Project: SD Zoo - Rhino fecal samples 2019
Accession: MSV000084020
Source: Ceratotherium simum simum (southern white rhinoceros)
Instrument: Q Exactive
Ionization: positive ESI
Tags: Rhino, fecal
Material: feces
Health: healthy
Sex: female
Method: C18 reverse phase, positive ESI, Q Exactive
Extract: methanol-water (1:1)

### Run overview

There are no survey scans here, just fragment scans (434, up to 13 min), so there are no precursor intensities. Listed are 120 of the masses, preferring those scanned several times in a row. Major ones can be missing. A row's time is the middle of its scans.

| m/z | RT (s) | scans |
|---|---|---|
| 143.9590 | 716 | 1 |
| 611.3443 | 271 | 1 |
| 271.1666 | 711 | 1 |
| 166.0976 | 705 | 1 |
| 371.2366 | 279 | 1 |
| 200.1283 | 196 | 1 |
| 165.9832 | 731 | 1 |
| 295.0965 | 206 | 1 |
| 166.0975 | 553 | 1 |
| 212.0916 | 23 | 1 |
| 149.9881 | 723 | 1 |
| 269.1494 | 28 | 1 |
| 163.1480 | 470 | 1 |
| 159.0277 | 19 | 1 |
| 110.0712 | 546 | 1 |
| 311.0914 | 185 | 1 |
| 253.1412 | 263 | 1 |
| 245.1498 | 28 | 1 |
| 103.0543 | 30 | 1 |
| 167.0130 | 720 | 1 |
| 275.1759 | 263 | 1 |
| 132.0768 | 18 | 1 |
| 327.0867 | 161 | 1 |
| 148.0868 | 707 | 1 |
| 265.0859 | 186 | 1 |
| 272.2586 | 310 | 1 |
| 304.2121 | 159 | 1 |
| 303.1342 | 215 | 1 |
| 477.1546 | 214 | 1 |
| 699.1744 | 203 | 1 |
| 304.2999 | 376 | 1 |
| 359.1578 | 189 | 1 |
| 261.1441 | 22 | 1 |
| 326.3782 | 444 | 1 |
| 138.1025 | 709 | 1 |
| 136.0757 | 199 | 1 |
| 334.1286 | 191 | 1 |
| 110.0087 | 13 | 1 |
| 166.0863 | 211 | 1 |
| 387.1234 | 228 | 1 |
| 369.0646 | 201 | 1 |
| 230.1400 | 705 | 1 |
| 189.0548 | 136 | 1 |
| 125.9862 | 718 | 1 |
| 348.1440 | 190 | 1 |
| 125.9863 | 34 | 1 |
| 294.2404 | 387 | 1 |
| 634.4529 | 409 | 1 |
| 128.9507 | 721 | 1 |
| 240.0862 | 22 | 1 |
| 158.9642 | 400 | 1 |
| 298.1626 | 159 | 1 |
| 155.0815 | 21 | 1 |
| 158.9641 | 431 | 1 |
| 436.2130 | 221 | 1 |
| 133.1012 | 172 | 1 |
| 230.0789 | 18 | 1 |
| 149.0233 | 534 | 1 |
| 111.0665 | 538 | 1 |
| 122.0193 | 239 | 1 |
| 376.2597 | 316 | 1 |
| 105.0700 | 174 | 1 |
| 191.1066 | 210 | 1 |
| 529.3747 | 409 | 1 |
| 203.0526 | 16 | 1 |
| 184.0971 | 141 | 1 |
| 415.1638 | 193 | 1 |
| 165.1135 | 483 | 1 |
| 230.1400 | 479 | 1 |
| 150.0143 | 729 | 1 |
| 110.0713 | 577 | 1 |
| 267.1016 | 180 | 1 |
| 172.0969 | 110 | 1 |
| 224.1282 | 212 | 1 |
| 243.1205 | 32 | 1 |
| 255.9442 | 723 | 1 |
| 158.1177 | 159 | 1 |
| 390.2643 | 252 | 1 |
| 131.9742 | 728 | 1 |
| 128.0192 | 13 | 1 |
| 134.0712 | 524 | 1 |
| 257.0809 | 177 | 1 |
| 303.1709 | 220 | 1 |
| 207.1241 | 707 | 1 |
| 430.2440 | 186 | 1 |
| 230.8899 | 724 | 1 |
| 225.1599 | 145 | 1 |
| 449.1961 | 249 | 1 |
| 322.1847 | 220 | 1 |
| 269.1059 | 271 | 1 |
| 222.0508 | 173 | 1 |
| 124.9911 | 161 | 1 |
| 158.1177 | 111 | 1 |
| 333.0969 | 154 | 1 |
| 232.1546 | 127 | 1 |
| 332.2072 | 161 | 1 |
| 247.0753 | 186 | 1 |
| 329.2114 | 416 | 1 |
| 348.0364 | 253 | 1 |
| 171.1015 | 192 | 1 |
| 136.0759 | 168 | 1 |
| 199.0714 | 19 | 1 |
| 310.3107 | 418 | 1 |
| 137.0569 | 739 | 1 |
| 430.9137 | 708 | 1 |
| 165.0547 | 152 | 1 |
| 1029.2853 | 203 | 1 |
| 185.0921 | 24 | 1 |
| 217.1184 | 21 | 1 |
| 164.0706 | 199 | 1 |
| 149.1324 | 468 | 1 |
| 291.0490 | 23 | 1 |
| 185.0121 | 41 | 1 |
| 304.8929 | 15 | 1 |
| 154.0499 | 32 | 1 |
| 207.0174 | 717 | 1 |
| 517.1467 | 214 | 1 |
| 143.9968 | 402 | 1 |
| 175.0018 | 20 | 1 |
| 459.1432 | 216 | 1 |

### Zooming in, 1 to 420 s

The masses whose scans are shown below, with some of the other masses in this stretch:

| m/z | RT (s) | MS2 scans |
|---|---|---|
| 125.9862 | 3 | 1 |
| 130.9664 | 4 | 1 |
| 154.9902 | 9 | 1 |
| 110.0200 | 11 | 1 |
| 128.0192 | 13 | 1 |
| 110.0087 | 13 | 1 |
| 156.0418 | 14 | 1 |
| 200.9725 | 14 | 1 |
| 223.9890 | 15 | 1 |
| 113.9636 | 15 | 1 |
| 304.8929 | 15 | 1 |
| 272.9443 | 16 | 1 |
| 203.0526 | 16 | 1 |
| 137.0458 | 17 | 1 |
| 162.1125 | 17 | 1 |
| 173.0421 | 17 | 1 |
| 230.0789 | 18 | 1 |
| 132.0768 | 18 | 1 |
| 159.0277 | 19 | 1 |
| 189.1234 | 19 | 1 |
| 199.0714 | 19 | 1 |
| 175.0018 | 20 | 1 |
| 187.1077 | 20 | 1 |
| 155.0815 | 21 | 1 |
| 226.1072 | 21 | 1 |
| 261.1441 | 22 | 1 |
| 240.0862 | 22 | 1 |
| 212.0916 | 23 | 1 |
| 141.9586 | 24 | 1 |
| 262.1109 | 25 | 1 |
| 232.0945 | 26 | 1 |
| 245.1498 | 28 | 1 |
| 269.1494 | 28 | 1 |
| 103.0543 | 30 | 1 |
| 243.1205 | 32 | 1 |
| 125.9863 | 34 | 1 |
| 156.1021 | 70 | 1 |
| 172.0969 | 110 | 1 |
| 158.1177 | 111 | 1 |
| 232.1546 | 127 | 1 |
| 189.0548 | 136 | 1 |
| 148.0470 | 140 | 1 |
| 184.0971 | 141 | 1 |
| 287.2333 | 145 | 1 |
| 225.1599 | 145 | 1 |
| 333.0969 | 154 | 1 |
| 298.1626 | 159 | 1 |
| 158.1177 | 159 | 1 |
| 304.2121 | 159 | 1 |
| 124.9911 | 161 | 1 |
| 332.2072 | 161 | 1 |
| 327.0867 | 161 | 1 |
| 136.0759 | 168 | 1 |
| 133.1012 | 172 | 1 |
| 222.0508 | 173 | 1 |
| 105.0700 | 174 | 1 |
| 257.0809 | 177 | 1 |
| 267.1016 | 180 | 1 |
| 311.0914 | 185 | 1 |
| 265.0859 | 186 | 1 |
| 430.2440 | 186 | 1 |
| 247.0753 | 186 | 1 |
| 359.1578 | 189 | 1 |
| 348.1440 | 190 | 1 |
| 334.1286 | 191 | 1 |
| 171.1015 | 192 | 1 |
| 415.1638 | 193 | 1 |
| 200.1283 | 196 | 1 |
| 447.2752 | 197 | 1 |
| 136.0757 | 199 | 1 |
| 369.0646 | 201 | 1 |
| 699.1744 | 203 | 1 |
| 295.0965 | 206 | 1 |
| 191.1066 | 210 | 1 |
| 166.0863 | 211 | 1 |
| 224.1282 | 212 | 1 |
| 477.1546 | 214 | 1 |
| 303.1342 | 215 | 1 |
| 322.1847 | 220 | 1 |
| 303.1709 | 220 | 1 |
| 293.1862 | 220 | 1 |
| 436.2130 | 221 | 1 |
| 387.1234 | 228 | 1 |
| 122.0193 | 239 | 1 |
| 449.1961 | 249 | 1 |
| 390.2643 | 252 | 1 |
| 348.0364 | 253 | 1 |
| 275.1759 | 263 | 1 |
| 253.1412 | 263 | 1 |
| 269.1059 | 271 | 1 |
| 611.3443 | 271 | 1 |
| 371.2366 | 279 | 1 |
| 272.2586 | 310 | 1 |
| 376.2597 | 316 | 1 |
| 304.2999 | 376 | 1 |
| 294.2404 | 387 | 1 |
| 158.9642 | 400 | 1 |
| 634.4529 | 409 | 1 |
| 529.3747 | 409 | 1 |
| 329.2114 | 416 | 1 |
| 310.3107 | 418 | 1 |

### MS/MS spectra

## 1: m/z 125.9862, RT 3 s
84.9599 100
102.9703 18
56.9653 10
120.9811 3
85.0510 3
Probably not a sample metabolite as such: calcium adduct ion, CaC3H4NO2+.

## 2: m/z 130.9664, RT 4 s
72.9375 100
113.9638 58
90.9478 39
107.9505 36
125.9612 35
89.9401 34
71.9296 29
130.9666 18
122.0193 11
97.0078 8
Reads as inorganic or metal-containing ion.

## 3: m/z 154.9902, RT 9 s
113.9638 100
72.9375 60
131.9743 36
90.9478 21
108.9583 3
Reads as inorganic or metal-containing ion.

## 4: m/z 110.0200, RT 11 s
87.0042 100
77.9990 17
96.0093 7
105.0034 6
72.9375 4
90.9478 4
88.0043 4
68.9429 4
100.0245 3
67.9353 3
Reads as inorganic or metal-containing ion.

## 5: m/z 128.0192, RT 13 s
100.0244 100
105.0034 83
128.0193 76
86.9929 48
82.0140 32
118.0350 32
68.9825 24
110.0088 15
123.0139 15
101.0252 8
Probably not a sample metabolite as such: magnesium adduct ion, MgC3H6NO3+.

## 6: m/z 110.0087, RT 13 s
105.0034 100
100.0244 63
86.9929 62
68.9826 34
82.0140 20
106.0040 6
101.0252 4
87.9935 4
Probably not a sample metabolite as such: magnesium adduct ion, MgC3H4NO2+.

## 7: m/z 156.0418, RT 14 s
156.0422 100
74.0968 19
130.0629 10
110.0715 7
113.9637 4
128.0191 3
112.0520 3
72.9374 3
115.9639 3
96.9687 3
Reads as inorganic or metal-containing ion. A better scan would help confirm this.

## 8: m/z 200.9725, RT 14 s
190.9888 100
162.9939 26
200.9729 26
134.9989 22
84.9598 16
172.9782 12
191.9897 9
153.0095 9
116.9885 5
Probably not a sample metabolite as such: calcium adduct ion, CaC8H3NO3+.

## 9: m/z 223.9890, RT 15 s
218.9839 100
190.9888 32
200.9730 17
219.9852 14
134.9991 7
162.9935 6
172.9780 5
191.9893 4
Reads as metal adduct ion.

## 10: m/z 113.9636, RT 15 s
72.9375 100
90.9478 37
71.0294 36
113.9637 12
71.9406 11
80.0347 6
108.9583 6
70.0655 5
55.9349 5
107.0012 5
Probably not a sample metabolite as such: iron adduct ion, FeC2H4NO+.

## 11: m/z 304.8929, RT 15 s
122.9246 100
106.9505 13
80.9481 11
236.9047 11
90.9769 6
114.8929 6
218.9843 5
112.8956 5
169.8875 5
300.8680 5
Reads as inorganic or metal-containing ion.

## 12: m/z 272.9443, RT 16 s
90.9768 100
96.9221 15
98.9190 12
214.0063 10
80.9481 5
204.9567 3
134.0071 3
Reads as inorganic or metal-containing ion.

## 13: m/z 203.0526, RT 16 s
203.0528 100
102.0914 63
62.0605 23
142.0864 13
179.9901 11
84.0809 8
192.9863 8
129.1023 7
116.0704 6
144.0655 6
No formula scored well. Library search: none.

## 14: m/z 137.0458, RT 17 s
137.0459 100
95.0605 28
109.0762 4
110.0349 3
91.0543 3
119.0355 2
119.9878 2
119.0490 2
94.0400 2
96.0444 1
Ion C5H5N4O+, likely [M+H]+ of C5H4N4O; structure open.

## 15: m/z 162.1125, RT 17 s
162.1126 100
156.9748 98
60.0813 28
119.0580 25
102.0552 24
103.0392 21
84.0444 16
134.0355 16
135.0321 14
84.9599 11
Ion formula C7H16NO3+; adduct and structure open.

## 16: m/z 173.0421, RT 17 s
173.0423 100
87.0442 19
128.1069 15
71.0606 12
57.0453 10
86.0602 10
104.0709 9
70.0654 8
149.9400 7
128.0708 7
Fragments with one fitting formula: 87.0442 C4H7O2+, 57.0453 C2H5N2+. No formula scored well. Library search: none.

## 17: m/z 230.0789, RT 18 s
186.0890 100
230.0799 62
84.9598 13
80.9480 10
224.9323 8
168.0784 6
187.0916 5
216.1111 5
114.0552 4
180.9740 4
Ion C11H13NNaO3+, likely [M+Na]+ of C11H13NO3; structure open.
Peak assignments:
- 114.0552: C5H8NO2+ (loss of C6H5NaO)
- 168.0784: C10H11NNa+ (loss of CH2O3)
- 186.0890: C10H13NNaO+ (loss of CO2)
- 230.0799: C11H13NNaO3+ precursor

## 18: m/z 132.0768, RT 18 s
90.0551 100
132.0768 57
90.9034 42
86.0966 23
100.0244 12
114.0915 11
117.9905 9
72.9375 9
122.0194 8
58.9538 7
Likely Creatine, CN(CC(=O)O)C(=N)N (C4H9N3O2, [M+H]+).
Peak assignments:
- 90.0551: C3H8NO2+ (loss of CH2N2)
- 132.0768: C4H10N3O2+ precursor
Possible structures for C4H9N3O2 [M+H]+ (probability):
- Creatine, CN(CC(=O)O)C(=N)N 0.70
- 2-carbamimidamidopropanoic acid, CC(NC(=N)N)C(=O)O 0.04
- none of these 0.26

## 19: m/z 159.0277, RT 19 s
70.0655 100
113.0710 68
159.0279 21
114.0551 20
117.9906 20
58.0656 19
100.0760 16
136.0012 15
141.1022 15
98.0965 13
Comes out with scan 14, and together they fit one molecule, C5H4N4O, as [M+H]+ there and [M+Na]+ here. So this ion is probably C5H4N4NaO+.

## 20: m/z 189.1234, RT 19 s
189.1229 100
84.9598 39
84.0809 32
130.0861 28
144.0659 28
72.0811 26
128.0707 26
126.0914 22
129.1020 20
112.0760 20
Ion C8H17N2O3+, likely [M+H]+ of C8H16N2O3; structure open.
Peak assignments:
- 72.0811: C4H10N+ (loss of C4H7NO3)
- 84.0809: C5H10N+ (loss of C3H7NO3)
- 112.0760: C6H10NO+ (loss of C2H7NO2)
- 126.0914: C7H12NO+ (loss of CH5NO2)
- 128.0707: C6H10NO2+ (loss of C2H7NO)
- 129.1020: C6H13N2O+ (loss of C2H4O2)
- 130.0861: C6H12NO2+ (loss of C2H5NO)
- 144.0659: C6H10NO3+ (loss of C2H7N)
- 189.1229: C8H17N2O3+ precursor
Possible structures (probability):
- N-alpha-acetyllysine, CC(=O)NC(CCCCN)C(=O)O as [M+H]+ 0.22
- 1-Acetylpiperidine-4-carboxylic acid, CC(=O)N1CCC(C(=O)O)CC1 as [M+NH4]+ 0.06
- none of these 0.72

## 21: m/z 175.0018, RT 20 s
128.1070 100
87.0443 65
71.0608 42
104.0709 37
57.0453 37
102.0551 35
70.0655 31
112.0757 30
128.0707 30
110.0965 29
Comes out with scan 14, and the two masses fit one molecule, C5H4N4O, as [M+H]+ there and [M+K]+ here. So this ion is probably C5H4KN4O+.

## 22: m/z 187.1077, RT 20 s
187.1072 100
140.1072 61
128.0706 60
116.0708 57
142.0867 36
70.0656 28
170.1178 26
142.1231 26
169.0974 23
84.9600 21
Ion formula C8H15N2O3+; adduct and structure open. Likely class: Carboxylic acids and derivatives.
Peak assignments:
- 70.0656: C4H8N+ (loss of C4H7NO3)
- 116.0708: C5H10NO2+ (loss of C3H5NO)
- 128.0706: C6H10NO2+ (loss of C2H5NO)
- 142.0867: C7H12NO2+ (loss of CH3NO)
- 169.0974: C8H13N2O2+ (loss of H2O)
- 187.1072: C8H15N2O3+ precursor
Possible structures for C8H14N2O3 [M+H]+ (probability):
- Alanyl-proline, CC(N)C(=O)N1CCCC1C(=O)O 0.27
- none of these 0.73

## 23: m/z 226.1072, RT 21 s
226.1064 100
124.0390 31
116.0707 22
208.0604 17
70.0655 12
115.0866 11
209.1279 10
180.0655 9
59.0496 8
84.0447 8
Ion formula probably C11H16NO4+.
Peak assignments:
- 59.0496: C3H7O+ (loss of C8H9NO3)
- 70.0655: C4H8N+ (loss of C7H8O4)
- 84.0447: C4H6NO+ (loss of C7H10O3)
- 116.0707: C5H10NO2+ (loss of C6H6O2)
- 124.0390: C6H6NO2+ (loss of C5H10O2)
- 180.0655: C9H10NO3+ (loss of C2H6O)
- 226.1064: C11H16NO4+ precursor

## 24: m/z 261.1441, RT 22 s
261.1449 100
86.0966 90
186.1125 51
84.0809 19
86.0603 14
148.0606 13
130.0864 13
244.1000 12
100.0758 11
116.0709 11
[M+H]+ of C11H20N2O5; a weak lead is Leu-Glu, CC(C)CC(N)C(=O)NC(CCC(=O)O)C(=O)O or something close to it. Likely class: Carboxylic acids and derivatives.
Peak assignments:
- 84.0809: C5H10N+ (loss of C6H11NO5)
- 86.0603: C4H8NO+ (loss of C7H13NO4)
- 86.0966: C5H12N+ (loss of C6H9NO5)
- 100.0758: C5H10NO+ (loss of C6H11NO4)
- 116.0709: C5H10NO2+ (loss of C6H11NO3)
- 130.0864: C6H12NO2+ (loss of C5H9NO3)
- 148.0606: C5H10NO4+ (loss of C6H11NO)
- 186.1125: C9H16NO3+ (loss of C2H5NO2)
- 261.1449: C11H21N2O5+ precursor
Possible structures for C11H20N2O5 [M+H]+ (probability):
- Leu-Glu, CC(C)CC(N)C(=O)NC(CCC(=O)O)C(=O)O 0.31
- Isoleucylglutamate, CCC(C)C(N)C(=O)NC(CCC(=O)O)C(=O)O 0.04
- none of these 0.65

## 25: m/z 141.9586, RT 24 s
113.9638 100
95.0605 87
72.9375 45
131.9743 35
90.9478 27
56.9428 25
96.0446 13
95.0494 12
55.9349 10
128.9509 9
Probably not a sample metabolite as such: iron adduct ion, FeC3H4NO2+.

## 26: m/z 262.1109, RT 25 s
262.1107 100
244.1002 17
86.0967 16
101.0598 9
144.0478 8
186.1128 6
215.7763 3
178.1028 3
Ion formula probably C11H20NO4S+.
Peak assignments:
- 86.0967: C5H12N+ (loss of C6H8O4S)
- 101.0598: C5H9O2+ (loss of C6H11NO2S)
- 144.0478: C6H10NOS+ (loss of C5H10O3)
- 186.1128: C9H16NO3+ (loss of C2H4OS)
- 244.1002: C11H18NO3S+ (loss of H2O)
- 262.1107: C11H20NO4S+ precursor

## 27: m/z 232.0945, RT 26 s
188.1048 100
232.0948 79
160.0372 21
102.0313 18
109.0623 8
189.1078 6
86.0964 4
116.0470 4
Ion C11H15NNaO3+, likely [M+Na]+ of C11H15NO3; structure open.
Peak assignments:
- 86.0964: C5H12N+ (loss of C6H3NaO3)
- 102.0313: C5H5NNa+ (loss of C6H10O3)
- 109.0623: C5H10NaO+ (loss of C6H5NO2)
- 160.0372: C7H7NNaO2+ (loss of C4H8O)
- 188.1048: C10H15NNaO+ (loss of CO2)
- 232.0948: C11H15NNaO3+ precursor

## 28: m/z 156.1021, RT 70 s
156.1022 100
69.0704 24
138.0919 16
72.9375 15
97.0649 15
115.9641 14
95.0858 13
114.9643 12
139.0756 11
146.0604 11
Ion C8H14NO2+, likely [M+H]+ of C8H13NO2; structure open.
Peak assignments:
- 69.0704: C5H9+ (loss of C3H5NO2)
- 95.0858: C7H11+ (loss of CH3NO2)
- 97.0649: C6H9O+ (loss of C2H5NO)
- 138.0919: C8H12NO+ (loss of H2O)
- 139.0756: C8H11O2+ (loss of NH3)
- 156.1022: C8H14NO2+ precursor

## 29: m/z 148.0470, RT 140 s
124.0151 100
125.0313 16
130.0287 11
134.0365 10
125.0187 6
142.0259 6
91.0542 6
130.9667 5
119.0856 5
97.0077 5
No formula scored well. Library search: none.

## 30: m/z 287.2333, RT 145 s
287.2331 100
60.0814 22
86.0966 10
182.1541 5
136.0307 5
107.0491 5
Candidate ion formulas, none certain: C15H31N2O3+ 0.74. The first would be C15H30N2O3 as [M+H]+. Assuming C15H31N2O3+: assigned ions: 182.1541 C11H20NO+, 107.0491 C7H7O+, 86.0966 C5H12N+, 60.0814 C3H10N+. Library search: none.

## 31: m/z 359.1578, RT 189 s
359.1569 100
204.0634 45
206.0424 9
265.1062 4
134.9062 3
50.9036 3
Ion formula C17H24N2NaO5+; adduct and structure open.
Peak assignments:
- 204.0634: C9H11NNaO3+ (loss of C8H13NO2)
- 206.0424: C8H9NNaO4+ (loss of C9H15NO)
- 265.1062: C14H17O5+ (loss of C3H7N2Na)
- 359.1569: C17H24N2NaO5+ precursor

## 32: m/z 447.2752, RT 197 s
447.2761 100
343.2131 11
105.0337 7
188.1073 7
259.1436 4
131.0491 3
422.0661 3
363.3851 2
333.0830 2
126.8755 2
Ion formula probably C27H35N4O2+.
Peak assignments:
- 105.0337: C7H5O+
- 131.0491: C9H7O+
- 188.1073: C12H14NO+
- 259.1436: C15H19N2O2+ (loss of C12H16N2)
- 343.2131: C19H27N4O2+ (loss of C8H8)
- 447.2761: C27H35N4O2+ precursor

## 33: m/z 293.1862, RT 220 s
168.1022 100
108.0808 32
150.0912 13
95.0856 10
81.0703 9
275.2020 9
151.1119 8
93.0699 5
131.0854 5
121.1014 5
Ion formula C16H25N2O3+; adduct and structure open.
Peak assignments:
- 81.0703: C6H9+
- 93.0699: C7H9+
- 95.0856: C7H11+ (loss of C9H14N2O3)
- 108.0808: C7H10N+ (loss of C9H15NO3)
- 121.1014: C9H13+ (loss of C7H12N2O3)
- 131.0854: C10H11+ (loss of C6H14N2O3)
- 150.0912: C9H12NO+ (loss of C7H13NO2)
- 151.1119: C10H15O+ (loss of C6H10N2O2)
- 168.1022: C9H14NO2+ (loss of C7H11NO)

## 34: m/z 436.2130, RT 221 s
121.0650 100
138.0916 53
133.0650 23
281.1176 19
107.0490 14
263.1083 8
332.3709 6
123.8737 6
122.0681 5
Ion formula probably C26H30NO5+.
Peak assignments:
- 107.0490: C7H7O+
- 121.0650: C8H9O+
- 133.0650: C9H9O+
- 138.0916: C8H12NO+
- 281.1176: C18H17O3+ (loss of C8H13NO2)

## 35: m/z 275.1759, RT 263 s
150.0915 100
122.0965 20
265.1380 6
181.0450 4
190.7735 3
Fragments with one fitting formula: 150.0915 C9H12NO+, 122.0965 C8H12N+. Candidate ion formulas, none certain: C16H23N2O2+ 0.46. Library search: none.

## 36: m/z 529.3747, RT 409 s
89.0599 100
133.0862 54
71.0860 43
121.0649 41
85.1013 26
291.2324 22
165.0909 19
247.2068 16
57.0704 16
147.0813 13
Ion C29H53O8+, likely [M+H]+ of C29H52O8; structure open.
Peak assignments:
- 57.0704: C4H9+
- 71.0860: C5H11+
- 85.1013: C6H13+
- 121.0649: C8H9O+
- 147.0813: C10H11O+
- 165.0909: C10H13O2+
- 247.2068: C17H27O+
- 291.2324: C19H31O2+
Possible structures for C29H52O8 [M+H]+ (probability):
- CCCCCCCCCc1ccc(OCCOCCOCCOCCOCCOCCOCCO)cc1 0.43
- CCCCCCC(C)(C)c1ccc(OCCOCCOCCOCCOCCOCCOCCO)cc1 0.05
- CCCCCCCCCc1ccccc1OCCOCCOCCOCCOCCOCCOCCO 0.03
- none of these 0.49

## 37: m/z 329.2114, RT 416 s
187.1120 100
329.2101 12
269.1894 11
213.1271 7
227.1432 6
Ion C21H29O3+, likely [M+H]+ of C21H28O3; structure open.
Peak assignments:
- 187.1120: C13H15O+ (loss of C8H14O2)
- 213.1271: C15H17O+ (loss of C6H12O2)
- 227.1432: C16H19O+ (loss of C5H10O2)
- 269.1894: C19H25O+ (loss of C2H4O2)
- 329.2101: C21H29O3+ precursor
Possible structures for C21H28O3 [M+H]+ (probability):
- methyl 7-oxodehydroabietate, COC(=O)C1(C)CCCC2(C)c3ccc(C(C)C)cc3C(=O)CC12 0.49
- COC(=O)C1(C)CCCC2(C)c3cc(O)c(C(C)C)cc3C=CC12 0.14
- C=C(C)c1cc(O)cc2c1CCC1C(C)(C(=O)OC)CCCC21C 0.06
- none of these 0.31

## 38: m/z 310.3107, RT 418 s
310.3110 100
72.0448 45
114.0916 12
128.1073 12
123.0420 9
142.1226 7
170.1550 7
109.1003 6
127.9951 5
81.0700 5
Ion C20H40NO+, likely [M+H]+ of C20H39NO; structure open.
Peak assignments:
- 72.0448: C3H6NO+
- 81.0700: C6H9+
- 109.1003: C8H13+
- 114.0916: C6H12NO+ (loss of C14H28)
- 128.1073: C7H14NO+ (loss of C13H26)
- 142.1226: C8H16NO+ (loss of C12H24)
- 170.1550: C10H20NO+ (loss of C10H20)
- 310.3110: C20H40NO+ precursor

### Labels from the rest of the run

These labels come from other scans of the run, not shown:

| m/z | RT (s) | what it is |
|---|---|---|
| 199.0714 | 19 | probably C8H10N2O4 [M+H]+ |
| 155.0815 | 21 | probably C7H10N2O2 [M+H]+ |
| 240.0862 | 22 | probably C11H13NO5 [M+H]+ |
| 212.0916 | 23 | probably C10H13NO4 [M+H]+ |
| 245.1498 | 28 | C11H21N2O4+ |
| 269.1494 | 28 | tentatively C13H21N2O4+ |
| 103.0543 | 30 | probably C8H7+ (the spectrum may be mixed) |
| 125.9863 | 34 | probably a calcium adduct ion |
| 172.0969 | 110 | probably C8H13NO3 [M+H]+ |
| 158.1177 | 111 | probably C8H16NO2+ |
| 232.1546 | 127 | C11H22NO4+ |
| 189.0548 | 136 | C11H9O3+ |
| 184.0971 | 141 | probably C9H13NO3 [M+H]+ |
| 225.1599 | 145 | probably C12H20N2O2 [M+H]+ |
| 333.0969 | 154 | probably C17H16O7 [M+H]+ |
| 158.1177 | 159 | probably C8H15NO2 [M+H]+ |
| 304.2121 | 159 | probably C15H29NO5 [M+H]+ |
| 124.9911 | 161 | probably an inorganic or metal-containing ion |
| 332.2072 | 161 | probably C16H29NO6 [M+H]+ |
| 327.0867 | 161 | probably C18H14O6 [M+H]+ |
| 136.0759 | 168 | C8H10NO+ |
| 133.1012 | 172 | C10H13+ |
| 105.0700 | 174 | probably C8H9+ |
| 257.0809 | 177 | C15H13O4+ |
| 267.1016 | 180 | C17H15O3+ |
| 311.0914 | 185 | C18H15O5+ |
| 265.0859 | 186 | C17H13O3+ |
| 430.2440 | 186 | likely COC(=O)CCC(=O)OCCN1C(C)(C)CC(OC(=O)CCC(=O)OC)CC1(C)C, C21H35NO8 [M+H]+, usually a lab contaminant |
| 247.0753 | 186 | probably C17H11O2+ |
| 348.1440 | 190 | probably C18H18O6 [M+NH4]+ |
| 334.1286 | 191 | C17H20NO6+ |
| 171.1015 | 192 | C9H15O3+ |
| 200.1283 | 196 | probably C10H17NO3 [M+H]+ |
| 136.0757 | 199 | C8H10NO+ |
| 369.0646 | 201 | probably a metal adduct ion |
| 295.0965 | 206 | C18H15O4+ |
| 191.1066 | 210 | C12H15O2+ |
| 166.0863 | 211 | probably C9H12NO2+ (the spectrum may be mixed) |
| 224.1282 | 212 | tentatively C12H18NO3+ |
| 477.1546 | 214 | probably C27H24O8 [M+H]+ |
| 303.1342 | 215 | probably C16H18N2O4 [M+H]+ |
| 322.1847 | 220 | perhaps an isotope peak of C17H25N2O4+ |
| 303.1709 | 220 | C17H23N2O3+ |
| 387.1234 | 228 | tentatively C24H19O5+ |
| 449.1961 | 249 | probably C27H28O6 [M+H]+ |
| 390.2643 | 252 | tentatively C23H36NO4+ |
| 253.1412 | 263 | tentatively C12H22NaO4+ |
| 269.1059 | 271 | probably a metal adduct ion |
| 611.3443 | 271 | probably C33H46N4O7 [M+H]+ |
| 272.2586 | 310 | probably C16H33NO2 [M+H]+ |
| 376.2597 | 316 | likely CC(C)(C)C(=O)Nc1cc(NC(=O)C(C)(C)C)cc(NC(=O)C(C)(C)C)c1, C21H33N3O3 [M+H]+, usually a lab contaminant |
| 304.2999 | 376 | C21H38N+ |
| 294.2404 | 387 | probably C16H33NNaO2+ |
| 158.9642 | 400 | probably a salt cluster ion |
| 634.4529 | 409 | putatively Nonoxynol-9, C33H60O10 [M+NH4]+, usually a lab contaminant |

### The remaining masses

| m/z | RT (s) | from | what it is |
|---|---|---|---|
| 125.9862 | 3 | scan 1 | probably a calcium adduct ion |
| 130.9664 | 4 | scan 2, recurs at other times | probably an inorganic or metal-containing ion (perhaps background, or a peak's tail) |
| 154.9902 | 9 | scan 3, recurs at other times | probably an inorganic or metal-containing ion (perhaps background, or a peak's tail) |
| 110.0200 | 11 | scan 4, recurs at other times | probably an inorganic or metal-containing ion (perhaps background, or a peak's tail) |
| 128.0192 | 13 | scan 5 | probably a magnesium adduct ion |
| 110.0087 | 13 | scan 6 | probably a magnesium adduct ion |
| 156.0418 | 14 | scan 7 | probably an inorganic or metal-containing ion |
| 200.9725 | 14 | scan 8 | probably a calcium adduct ion |
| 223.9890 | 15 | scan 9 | probably a metal adduct ion |
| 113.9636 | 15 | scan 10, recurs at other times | probably an iron adduct ion (perhaps background, or a peak's tail) |
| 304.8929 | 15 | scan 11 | probably an inorganic or metal-containing ion |
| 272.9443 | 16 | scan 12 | probably an inorganic or metal-containing ion |
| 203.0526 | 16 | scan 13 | not assigned |
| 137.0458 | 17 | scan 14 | probably C5H4N4O [M+H]+ |
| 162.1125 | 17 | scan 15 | probably C7H16NO3+ |
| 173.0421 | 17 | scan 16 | not assigned |
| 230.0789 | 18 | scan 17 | probably C11H13NO3 [M+Na]+ |
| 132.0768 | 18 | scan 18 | likely Creatine, C4H9N3O2 [M+H]+ |
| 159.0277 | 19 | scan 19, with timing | probably [M+Na]+ of the molecule that gives 137.0458 (C5H4N4O) |
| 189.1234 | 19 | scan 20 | probably C8H16N2O3 [M+H]+ |
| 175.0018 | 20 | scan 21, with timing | probably [M+K]+ of the molecule that gives 137.0458 (C5H4N4O) |
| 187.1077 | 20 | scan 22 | C8H15N2O3+ |
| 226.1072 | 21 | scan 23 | tentatively C11H16NO4+ |
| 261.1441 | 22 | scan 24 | tentatively Leu-Glu or an isomer, C11H20N2O5 [M+H]+ |
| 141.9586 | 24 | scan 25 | probably an iron adduct ion |
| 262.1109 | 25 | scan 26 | tentatively C11H20NO4S+ |
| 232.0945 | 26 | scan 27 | probably C11H15NO3 [M+Na]+ |
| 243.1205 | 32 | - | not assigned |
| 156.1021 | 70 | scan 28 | probably C8H13NO2 [M+H]+ |
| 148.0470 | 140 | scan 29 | not assigned |
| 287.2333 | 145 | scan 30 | not assigned |
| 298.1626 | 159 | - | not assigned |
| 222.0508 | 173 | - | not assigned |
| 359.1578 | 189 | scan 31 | C17H24N2NaO5+ |
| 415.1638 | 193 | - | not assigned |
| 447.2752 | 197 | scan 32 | tentatively C27H35N4O2+ |
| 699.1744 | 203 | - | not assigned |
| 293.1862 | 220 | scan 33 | C16H25N2O3+ |
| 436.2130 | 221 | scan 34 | tentatively C26H30NO5+ |
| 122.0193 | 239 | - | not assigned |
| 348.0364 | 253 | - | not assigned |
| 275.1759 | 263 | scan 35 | not assigned |
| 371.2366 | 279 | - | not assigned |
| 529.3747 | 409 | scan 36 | probably C29H52O8 [M+H]+ |
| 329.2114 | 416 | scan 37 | probably C21H28O3 [M+H]+ |
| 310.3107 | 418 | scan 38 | probably C20H39NO [M+H]+ |

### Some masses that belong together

- At 17 s, 3 masses probably come from one molecule, C5H4N4O: 137.0458 [M+H]+, 159.0277 [M+Na]+ and 175.0018 [M+K]+.